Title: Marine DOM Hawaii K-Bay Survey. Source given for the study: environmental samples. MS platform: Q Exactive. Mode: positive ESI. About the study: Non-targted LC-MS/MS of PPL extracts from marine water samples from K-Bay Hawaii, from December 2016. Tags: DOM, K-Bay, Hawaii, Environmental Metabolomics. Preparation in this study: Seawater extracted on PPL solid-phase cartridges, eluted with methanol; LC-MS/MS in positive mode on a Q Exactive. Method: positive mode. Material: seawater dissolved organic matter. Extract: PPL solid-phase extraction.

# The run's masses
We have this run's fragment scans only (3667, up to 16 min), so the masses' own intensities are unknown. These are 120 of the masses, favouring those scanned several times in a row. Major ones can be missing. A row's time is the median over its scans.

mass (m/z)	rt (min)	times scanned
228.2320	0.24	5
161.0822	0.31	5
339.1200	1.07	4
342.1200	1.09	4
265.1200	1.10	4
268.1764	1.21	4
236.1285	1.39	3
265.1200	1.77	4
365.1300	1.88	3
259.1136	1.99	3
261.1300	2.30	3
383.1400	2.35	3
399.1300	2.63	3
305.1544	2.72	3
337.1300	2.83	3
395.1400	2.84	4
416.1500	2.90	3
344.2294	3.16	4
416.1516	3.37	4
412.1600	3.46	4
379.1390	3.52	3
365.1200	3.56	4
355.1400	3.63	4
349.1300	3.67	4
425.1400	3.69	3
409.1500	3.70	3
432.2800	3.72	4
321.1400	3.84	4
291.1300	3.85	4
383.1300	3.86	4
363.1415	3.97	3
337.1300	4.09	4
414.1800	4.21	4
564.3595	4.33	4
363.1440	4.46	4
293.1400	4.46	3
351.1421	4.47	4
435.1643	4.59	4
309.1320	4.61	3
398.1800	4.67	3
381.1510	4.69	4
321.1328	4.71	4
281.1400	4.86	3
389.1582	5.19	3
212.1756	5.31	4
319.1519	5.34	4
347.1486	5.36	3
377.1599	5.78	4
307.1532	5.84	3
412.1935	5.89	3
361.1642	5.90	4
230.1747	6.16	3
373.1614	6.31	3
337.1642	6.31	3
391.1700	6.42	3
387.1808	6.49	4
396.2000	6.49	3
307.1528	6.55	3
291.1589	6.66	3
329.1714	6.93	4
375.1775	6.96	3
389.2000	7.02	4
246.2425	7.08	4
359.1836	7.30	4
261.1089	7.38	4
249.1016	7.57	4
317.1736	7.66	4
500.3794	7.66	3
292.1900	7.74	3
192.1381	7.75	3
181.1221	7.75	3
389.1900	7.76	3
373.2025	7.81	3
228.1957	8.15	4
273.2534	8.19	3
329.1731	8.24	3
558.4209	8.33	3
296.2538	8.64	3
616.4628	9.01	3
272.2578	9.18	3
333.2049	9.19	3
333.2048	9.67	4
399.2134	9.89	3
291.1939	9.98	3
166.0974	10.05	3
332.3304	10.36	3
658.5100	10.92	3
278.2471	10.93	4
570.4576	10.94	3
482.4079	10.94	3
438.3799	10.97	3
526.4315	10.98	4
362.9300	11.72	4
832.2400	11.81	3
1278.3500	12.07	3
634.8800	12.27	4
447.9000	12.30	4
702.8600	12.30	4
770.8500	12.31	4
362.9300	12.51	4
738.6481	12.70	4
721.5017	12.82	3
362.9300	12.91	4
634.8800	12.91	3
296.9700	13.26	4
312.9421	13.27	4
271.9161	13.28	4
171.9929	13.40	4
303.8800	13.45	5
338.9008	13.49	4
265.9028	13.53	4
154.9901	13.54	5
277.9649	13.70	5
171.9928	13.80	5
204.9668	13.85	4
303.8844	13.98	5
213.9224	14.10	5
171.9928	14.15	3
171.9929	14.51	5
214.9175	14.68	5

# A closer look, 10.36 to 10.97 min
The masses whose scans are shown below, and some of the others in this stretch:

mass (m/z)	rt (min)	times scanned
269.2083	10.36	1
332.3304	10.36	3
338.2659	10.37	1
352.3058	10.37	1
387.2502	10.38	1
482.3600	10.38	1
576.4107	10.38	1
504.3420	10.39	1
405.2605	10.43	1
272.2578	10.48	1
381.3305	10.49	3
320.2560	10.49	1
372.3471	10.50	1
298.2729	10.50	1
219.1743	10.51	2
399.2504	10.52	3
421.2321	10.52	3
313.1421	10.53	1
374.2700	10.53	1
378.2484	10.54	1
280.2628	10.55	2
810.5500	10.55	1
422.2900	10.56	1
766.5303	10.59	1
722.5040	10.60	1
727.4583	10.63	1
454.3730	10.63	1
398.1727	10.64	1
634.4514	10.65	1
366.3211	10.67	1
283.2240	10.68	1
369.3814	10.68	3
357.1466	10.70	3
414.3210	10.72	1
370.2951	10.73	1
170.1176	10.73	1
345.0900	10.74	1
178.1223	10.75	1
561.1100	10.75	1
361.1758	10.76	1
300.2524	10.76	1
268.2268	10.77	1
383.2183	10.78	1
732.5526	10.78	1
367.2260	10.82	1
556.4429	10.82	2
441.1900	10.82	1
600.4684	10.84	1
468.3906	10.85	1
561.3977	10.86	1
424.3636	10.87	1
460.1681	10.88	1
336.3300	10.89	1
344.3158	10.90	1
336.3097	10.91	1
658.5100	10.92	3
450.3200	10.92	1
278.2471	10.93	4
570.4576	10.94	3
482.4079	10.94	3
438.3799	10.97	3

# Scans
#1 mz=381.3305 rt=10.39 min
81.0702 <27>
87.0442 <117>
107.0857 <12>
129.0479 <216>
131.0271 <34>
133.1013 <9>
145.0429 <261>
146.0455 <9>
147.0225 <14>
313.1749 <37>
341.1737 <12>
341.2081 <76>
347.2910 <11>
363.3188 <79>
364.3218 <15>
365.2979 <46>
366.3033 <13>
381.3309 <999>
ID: Small ions: 87.0442 C4H7O2+, 81.0702 C6H9+. No confident formula. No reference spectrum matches.

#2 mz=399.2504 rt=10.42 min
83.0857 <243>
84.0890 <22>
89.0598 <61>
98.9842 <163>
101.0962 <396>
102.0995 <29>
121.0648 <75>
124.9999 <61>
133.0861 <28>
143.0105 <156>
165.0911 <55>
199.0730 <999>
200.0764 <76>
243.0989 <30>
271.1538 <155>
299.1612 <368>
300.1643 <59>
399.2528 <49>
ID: Level 3: C18H39O7P | [M+H]+ | Tri(butoxyethyl)phosphate or isomer | CCCCOCCOP(=O)(OCCOCCCC)OCCOCCCC.
Assigned peaks:
  399.2528 = precursor
  299.1612 = C12H28O6P+
  243.0989 = C8H20O6P+
  199.0730 = C6H16O5P+
  143.0105 = C2H8O5P+
  124.9999 = C2H6O4P+
  101.0962 = C6H13O+
  98.9842 = H4O4P+
  83.0857 = C6H11+

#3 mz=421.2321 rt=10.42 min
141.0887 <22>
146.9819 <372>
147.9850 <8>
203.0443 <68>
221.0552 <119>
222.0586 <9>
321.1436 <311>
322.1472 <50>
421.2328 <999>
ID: [M+Na]+, C18H39O7P, CCCCOCCOP(=O)(OCCOCCCC)OCCOCCCC, Tri(butoxyethyl)phosphate [level 2].
Assigned peaks:
  421.2328 = precursor
  321.1436 = C12H27NaO6P+
  221.0552 = C6H15NaO5P+
  203.0443 = C6H13NaO4P+
  146.9819 = C2H5NaO4P+
  141.0887 = C6H14NaO2+

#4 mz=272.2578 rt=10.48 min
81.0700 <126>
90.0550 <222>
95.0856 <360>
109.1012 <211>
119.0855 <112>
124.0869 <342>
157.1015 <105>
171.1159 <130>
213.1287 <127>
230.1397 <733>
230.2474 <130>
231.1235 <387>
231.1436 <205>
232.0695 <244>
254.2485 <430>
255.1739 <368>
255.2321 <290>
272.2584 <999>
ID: Small ions: 90.0550 C3H8NO2+. No confident formula. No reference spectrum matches.

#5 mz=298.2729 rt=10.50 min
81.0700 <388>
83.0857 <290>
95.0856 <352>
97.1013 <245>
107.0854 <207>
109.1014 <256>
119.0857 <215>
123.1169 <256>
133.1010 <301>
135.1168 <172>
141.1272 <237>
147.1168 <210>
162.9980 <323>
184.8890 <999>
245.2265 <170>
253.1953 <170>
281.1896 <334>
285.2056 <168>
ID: Small ions: 123.1169 C9H15+, 109.1014 C8H13+, 97.1013 C7H13+, 95.0856 C7H11+, 83.0857 C6H11+, 81.0700 C6H9+. No confident formula. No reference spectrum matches.

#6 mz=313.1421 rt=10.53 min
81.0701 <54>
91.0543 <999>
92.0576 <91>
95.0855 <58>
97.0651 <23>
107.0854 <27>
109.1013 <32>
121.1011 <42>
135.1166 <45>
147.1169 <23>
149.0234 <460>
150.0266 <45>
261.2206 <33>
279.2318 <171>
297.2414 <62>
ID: Small ions: 95.0855 C7H11+, 91.0543 C7H7+, 81.0701 C6H9+. Commonly read as 91.0543 (benzyl or tropylium), though other structures fit. No confident formula. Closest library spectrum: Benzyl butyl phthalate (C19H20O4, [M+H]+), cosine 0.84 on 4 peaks; too weak to name it.

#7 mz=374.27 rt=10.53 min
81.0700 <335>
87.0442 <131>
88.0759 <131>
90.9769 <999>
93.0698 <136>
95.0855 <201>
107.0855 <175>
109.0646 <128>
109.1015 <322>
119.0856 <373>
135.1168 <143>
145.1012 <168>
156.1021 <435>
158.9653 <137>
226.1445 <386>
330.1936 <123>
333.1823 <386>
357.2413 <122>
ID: Small ions: 156.1021 C8H14NO2+, 145.1012 C11H13+, 135.1168 C10H15+, 119.0856 C9H11+, 109.1015 C8H13+, 107.0855 C8H11+, 95.0855 C7H11+, 93.0698 C7H9+, 88.0759 C4H10NO+, 87.0442 C4H7O2+, 81.0700 C6H9+. No confident formula. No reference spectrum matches.

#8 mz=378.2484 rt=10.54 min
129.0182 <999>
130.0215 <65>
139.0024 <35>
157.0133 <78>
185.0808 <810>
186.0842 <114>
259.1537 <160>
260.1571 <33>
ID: Level 2: Tributyl citrate | C18H32O7 | [M+NH4]+ | CCCCOC(=O)CC(O)(CC(=O)OCCCC)C(=O)OCCCC.
Assigned peaks:
  259.1537 = C13H23O5+
  185.0808 = C9H13O4+
  157.0133 = C6H5O5+
  129.0182 = C5H5O4+

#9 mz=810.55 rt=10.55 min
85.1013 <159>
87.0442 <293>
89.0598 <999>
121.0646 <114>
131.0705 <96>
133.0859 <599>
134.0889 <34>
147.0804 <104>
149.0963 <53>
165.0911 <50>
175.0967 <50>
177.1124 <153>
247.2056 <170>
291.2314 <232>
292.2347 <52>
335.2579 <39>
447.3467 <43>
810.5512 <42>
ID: Small ions: 149.0963 C10H13O+, 131.0705 C6H11O3+, 89.0598 C4H9O2+, 87.0442 C4H7O2+, 85.1013 C6H13+. Commonly read as 89.0598 (polyethylene glycol unit), though other structures fit. No confident formula. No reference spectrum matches.

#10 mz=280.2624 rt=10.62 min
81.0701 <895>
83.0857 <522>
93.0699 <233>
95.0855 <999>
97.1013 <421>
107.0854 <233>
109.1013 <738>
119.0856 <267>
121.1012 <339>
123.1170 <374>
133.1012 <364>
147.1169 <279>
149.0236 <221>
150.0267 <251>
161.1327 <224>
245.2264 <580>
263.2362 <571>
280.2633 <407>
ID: Small ions: 123.1170 C9H15+, 121.1012 C9H13+, 109.1013 C8H13+, 107.0854 C8H11+, 97.1013 C7H13+, 95.0855 C7H11+, 93.0699 C7H9+, 83.0857 C6H11+, 81.0701 C6H9+. No confident formula. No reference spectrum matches.

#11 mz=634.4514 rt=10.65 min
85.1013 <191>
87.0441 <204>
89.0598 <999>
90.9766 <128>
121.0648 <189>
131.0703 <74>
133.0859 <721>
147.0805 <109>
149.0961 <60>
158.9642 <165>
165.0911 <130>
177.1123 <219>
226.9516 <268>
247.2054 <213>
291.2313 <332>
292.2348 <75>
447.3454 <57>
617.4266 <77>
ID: Level 2: Nonoxynol-9 | C33H60O10 | [M+NH4]+ | CCCCCCCCCc1ccc(OCCOCCOCCOCCOCCOCCOCCOCCOCCO)cc1.
Assigned peaks:
  617.4266 = C33H61O10+ loss of NH3
  291.2313 = C19H31O2+
  247.2054 = C17H27O+
  177.1123 = C8H17O4+
  165.0911 = C10H13O2+
  149.0961 = C10H13O+
  147.0805 = C10H11O+
  133.0859 = C6H13O3+
  131.0703 = C6H11O3+
  121.0648 = C8H9O+
  89.0598 = C4H9O2+
  87.0441 = C4H7O2+
  85.1013 = C6H13+

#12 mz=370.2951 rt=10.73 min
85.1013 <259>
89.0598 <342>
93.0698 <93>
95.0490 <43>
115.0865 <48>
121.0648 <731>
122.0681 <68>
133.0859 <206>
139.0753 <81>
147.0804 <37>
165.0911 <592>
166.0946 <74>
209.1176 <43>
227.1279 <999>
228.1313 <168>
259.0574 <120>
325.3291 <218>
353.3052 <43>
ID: Level 3: C21H36O4 | [M+NH4]+ | MG 18:3 or isomer.
Assigned peaks:
  227.1279 = C12H19O4+
  165.0911 = C10H13O2+
  147.0804 = C10H11O+
  139.0753 = C8H11O2+
  121.0648 = C8H9O+
  95.0490 = C6H7O+
  93.0698 = C7H9+
  85.1013 = C6H13+

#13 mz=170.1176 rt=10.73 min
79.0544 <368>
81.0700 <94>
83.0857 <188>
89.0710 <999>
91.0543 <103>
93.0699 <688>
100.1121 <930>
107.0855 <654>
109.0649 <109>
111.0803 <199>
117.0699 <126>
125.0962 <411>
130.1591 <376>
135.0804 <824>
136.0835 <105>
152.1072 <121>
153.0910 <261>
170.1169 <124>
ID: Small ions: 152.1072 C9H14NO+, 125.0962 C8H13O+, 109.0649 C7H9O+, 107.0855 C8H11+, 100.1121 C6H14N+, 93.0699 C7H9+, 83.0857 C6H11+, 81.0700 C6H9+, 79.0544 C6H7+. No confident formula. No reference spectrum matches.

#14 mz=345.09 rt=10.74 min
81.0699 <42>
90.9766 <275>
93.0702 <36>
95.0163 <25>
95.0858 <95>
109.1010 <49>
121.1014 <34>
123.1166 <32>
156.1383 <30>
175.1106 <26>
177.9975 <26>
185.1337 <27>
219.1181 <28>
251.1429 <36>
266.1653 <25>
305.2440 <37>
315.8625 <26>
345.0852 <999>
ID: Small ions: 123.1166 C9H15+, 121.1014 C9H13+, 109.1010 C8H13+, 95.0858 C7H11+, 93.0702 C7H9+, 81.0699 C6H9+. No confident formula. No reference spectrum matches.

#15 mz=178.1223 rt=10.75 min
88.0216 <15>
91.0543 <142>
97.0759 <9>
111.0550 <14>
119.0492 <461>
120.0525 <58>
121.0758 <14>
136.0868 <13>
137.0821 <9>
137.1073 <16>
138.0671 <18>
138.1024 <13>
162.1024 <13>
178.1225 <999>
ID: Small ions: 91.0543 C7H7+. Commonly read as 91.0543 (benzyl or tropylium), though other structures fit. No confident formula. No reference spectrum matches.

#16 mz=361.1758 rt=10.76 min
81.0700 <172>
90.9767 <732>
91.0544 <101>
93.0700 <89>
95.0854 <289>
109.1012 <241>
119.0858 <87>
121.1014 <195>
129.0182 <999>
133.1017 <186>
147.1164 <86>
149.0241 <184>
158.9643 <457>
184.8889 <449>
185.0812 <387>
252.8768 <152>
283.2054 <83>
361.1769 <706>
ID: Small ions: 147.1164 C11H15+, 133.1017 C10H13+, 121.1014 C9H13+, 119.0858 C9H11+, 109.1012 C8H13+, 95.0854 C7H11+, 93.0700 C7H9+, 91.0544 C7H7+, 81.0700 C6H9+. No confident formula. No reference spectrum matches.

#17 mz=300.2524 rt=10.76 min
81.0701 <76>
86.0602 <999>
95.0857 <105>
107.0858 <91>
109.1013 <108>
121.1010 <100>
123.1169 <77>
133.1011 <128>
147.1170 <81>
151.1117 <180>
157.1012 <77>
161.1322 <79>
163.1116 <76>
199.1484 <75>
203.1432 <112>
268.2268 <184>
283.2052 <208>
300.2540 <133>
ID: Small ions: 123.1169 C9H15+, 109.1013 C8H13+, 95.0857 C7H11+, 86.0602 C4H8NO+, 81.0701 C6H9+. No confident formula. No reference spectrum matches.

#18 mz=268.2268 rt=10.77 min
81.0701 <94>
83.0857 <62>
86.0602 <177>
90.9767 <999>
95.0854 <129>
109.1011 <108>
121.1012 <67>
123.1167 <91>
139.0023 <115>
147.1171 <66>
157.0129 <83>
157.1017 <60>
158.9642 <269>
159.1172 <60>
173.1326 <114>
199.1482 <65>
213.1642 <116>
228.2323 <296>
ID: Small ions: 123.1167 C9H15+, 121.1012 C9H13+, 109.1011 C8H13+, 95.0854 C7H11+, 86.0602 C4H8NO+, 83.0857 C6H11+, 81.0701 C6H9+. No confident formula. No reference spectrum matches.

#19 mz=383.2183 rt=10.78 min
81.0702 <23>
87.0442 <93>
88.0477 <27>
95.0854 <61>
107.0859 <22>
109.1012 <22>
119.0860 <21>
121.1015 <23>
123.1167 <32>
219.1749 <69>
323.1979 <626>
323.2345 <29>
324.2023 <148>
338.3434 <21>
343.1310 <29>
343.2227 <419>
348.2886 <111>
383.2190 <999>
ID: Small ions: 123.1167 C9H15+, 95.0854 C7H11+, 87.0442 C4H7O2+. No confident formula. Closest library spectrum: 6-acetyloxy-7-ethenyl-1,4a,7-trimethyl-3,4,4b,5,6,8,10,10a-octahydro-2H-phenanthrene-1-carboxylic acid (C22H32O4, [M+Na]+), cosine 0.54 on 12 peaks; too weak to name it.

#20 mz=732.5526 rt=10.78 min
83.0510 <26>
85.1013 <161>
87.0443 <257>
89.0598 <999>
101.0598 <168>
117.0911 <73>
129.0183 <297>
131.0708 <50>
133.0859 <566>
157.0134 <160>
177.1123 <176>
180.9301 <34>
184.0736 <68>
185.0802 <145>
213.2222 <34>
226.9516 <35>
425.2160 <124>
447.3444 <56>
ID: Small ions: 131.0708 C6H11O3+, 117.0911 C6H13O2+, 89.0598 C4H9O2+, 87.0443 C4H7O2+, 85.1013 C6H13+. Commonly read as 89.0598 (polyethylene glycol unit), though other structures fit. No confident formula. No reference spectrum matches.

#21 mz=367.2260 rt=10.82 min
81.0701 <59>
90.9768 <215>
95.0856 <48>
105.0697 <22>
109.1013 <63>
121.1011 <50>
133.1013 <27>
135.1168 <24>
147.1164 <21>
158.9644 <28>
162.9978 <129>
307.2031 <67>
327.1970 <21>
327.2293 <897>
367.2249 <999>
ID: Small ions: 121.1011 C9H13+, 109.1013 C8H13+, 95.0856 C7H11+, 81.0701 C6H9+. No confident formula. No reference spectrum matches.

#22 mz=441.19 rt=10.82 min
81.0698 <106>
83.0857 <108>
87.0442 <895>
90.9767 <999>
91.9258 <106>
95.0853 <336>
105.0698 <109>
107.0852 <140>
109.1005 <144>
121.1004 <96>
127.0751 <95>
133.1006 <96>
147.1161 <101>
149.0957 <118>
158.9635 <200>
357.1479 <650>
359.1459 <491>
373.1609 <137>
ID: Small ions: 147.1161 C11H15+, 133.1006 C10H13+, 121.1004 C9H13+, 109.1005 C8H13+, 107.0852 C8H11+, 105.0698 C8H9+, 95.0853 C7H11+, 87.0442 C4H7O2+, 83.0857 C6H11+, 81.0698 C6H9+. No confident formula. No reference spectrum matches.

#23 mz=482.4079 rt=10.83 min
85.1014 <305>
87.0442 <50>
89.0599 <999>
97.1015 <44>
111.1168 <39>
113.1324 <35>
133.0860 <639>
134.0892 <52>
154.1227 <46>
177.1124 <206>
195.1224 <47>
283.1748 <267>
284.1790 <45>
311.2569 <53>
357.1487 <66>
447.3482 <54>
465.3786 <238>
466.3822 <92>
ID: Small ions: 89.0599 C4H9O2+, 85.1014 C6H13+. Commonly read as 89.0599 (polyethylene glycol unit), though other structures fit. No confident formula. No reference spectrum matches.

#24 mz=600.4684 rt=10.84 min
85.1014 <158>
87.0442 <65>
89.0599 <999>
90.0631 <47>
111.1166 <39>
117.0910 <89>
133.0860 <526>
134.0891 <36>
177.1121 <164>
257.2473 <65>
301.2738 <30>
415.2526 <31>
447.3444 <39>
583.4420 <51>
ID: Level 3: C30H62O10 | [M+NH4]+ | Polidocanol or isomer | C(COCCOCCOCCOCCOCCO)OCCOCCOCCOCCCCCCCCCCCC Chain, branch and double-bond positions are not determined.
Assigned peaks:
  583.4420 = C30H63O10+ loss of NH3
  415.2526 = C18H39O10+
  301.2738 = C18H37O3+
  257.2473 = C16H33O2+
  177.1121 = C8H17O4+
  133.0860 = C6H13O3+
  117.0910 = C6H13O2+
  111.1166 = C8H15+
  89.0599 = C4H9O2+
  87.0442 = C4H7O2+
  85.1014 = C6H13+

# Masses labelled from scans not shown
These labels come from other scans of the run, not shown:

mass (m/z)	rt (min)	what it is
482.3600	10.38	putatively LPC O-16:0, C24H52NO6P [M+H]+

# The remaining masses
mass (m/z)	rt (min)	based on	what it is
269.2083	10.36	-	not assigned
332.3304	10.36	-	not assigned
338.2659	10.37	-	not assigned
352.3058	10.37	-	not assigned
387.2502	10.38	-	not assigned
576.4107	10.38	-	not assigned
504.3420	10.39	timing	probably [M+Na]+ of the molecule that gives 482.3600 (putatively LPC O-16:0)
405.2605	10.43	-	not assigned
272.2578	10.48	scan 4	not assigned
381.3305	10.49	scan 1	not assigned
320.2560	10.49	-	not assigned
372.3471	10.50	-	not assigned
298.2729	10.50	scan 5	not assigned
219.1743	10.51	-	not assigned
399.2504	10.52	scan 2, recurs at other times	tentatively Tri(butoxyethyl)phosphate or an isomer, C18H39O7P [M+H]+, usually a lab contaminant (perhaps background, or a peak's tail)
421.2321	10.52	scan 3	putatively Tri(butoxyethyl)phosphate, C18H39O7P [M+Na]+, usually a lab contaminant
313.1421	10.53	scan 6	not assigned
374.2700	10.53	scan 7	not assigned
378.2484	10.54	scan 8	putatively Tributyl citrate, C18H32O7 [M+NH4]+, usually a lab contaminant
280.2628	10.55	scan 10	not assigned
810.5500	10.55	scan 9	not assigned
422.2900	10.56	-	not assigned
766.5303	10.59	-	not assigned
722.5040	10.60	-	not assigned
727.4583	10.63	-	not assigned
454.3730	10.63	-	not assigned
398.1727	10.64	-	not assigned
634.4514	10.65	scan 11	putatively Nonoxynol-9, C33H60O10 [M+NH4]+, usually a lab contaminant
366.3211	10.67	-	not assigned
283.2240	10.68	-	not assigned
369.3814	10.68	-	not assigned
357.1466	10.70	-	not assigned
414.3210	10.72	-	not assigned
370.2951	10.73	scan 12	tentatively MG 18:3 or an isomer, C21H36O4 [M+NH4]+
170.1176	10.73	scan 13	not assigned
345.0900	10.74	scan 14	not assigned
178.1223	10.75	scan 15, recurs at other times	not assigned (perhaps background, or a peak's tail)
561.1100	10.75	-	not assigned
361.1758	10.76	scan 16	not assigned
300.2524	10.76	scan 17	not assigned
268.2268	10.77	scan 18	not assigned
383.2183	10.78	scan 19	not assigned
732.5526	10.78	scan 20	not assigned
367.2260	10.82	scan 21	not assigned
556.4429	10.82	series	likely a PEG-type polymer or detergent, one of a series 44.026 Da apart in neutral mass
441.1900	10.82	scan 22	not assigned
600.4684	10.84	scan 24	tentatively Polidocanol or an isomer, C30H62O10 [M+NH4]+, usually a lab contaminant
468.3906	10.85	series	likely a PEG-type polymer or detergent, one of a series 44.026 Da apart in neutral mass
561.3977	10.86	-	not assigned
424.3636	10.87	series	likely a PEG-type polymer or detergent, one of a series 44.026 Da apart in neutral mass
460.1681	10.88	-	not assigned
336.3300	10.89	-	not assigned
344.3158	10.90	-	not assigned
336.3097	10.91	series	likely a PEG-type polymer or detergent, one of a series 44.026 Da apart in neutral mass
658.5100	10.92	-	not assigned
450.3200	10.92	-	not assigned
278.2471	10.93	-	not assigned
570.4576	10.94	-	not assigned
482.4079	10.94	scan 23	not assigned
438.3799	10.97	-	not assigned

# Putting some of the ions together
- At 10.38 min, 2 masses probably come from one molecule, putatively LPC O-16:0 (C24H52NO6P): 482.3600 [M+H]+ and 504.3420 [M+Na]+.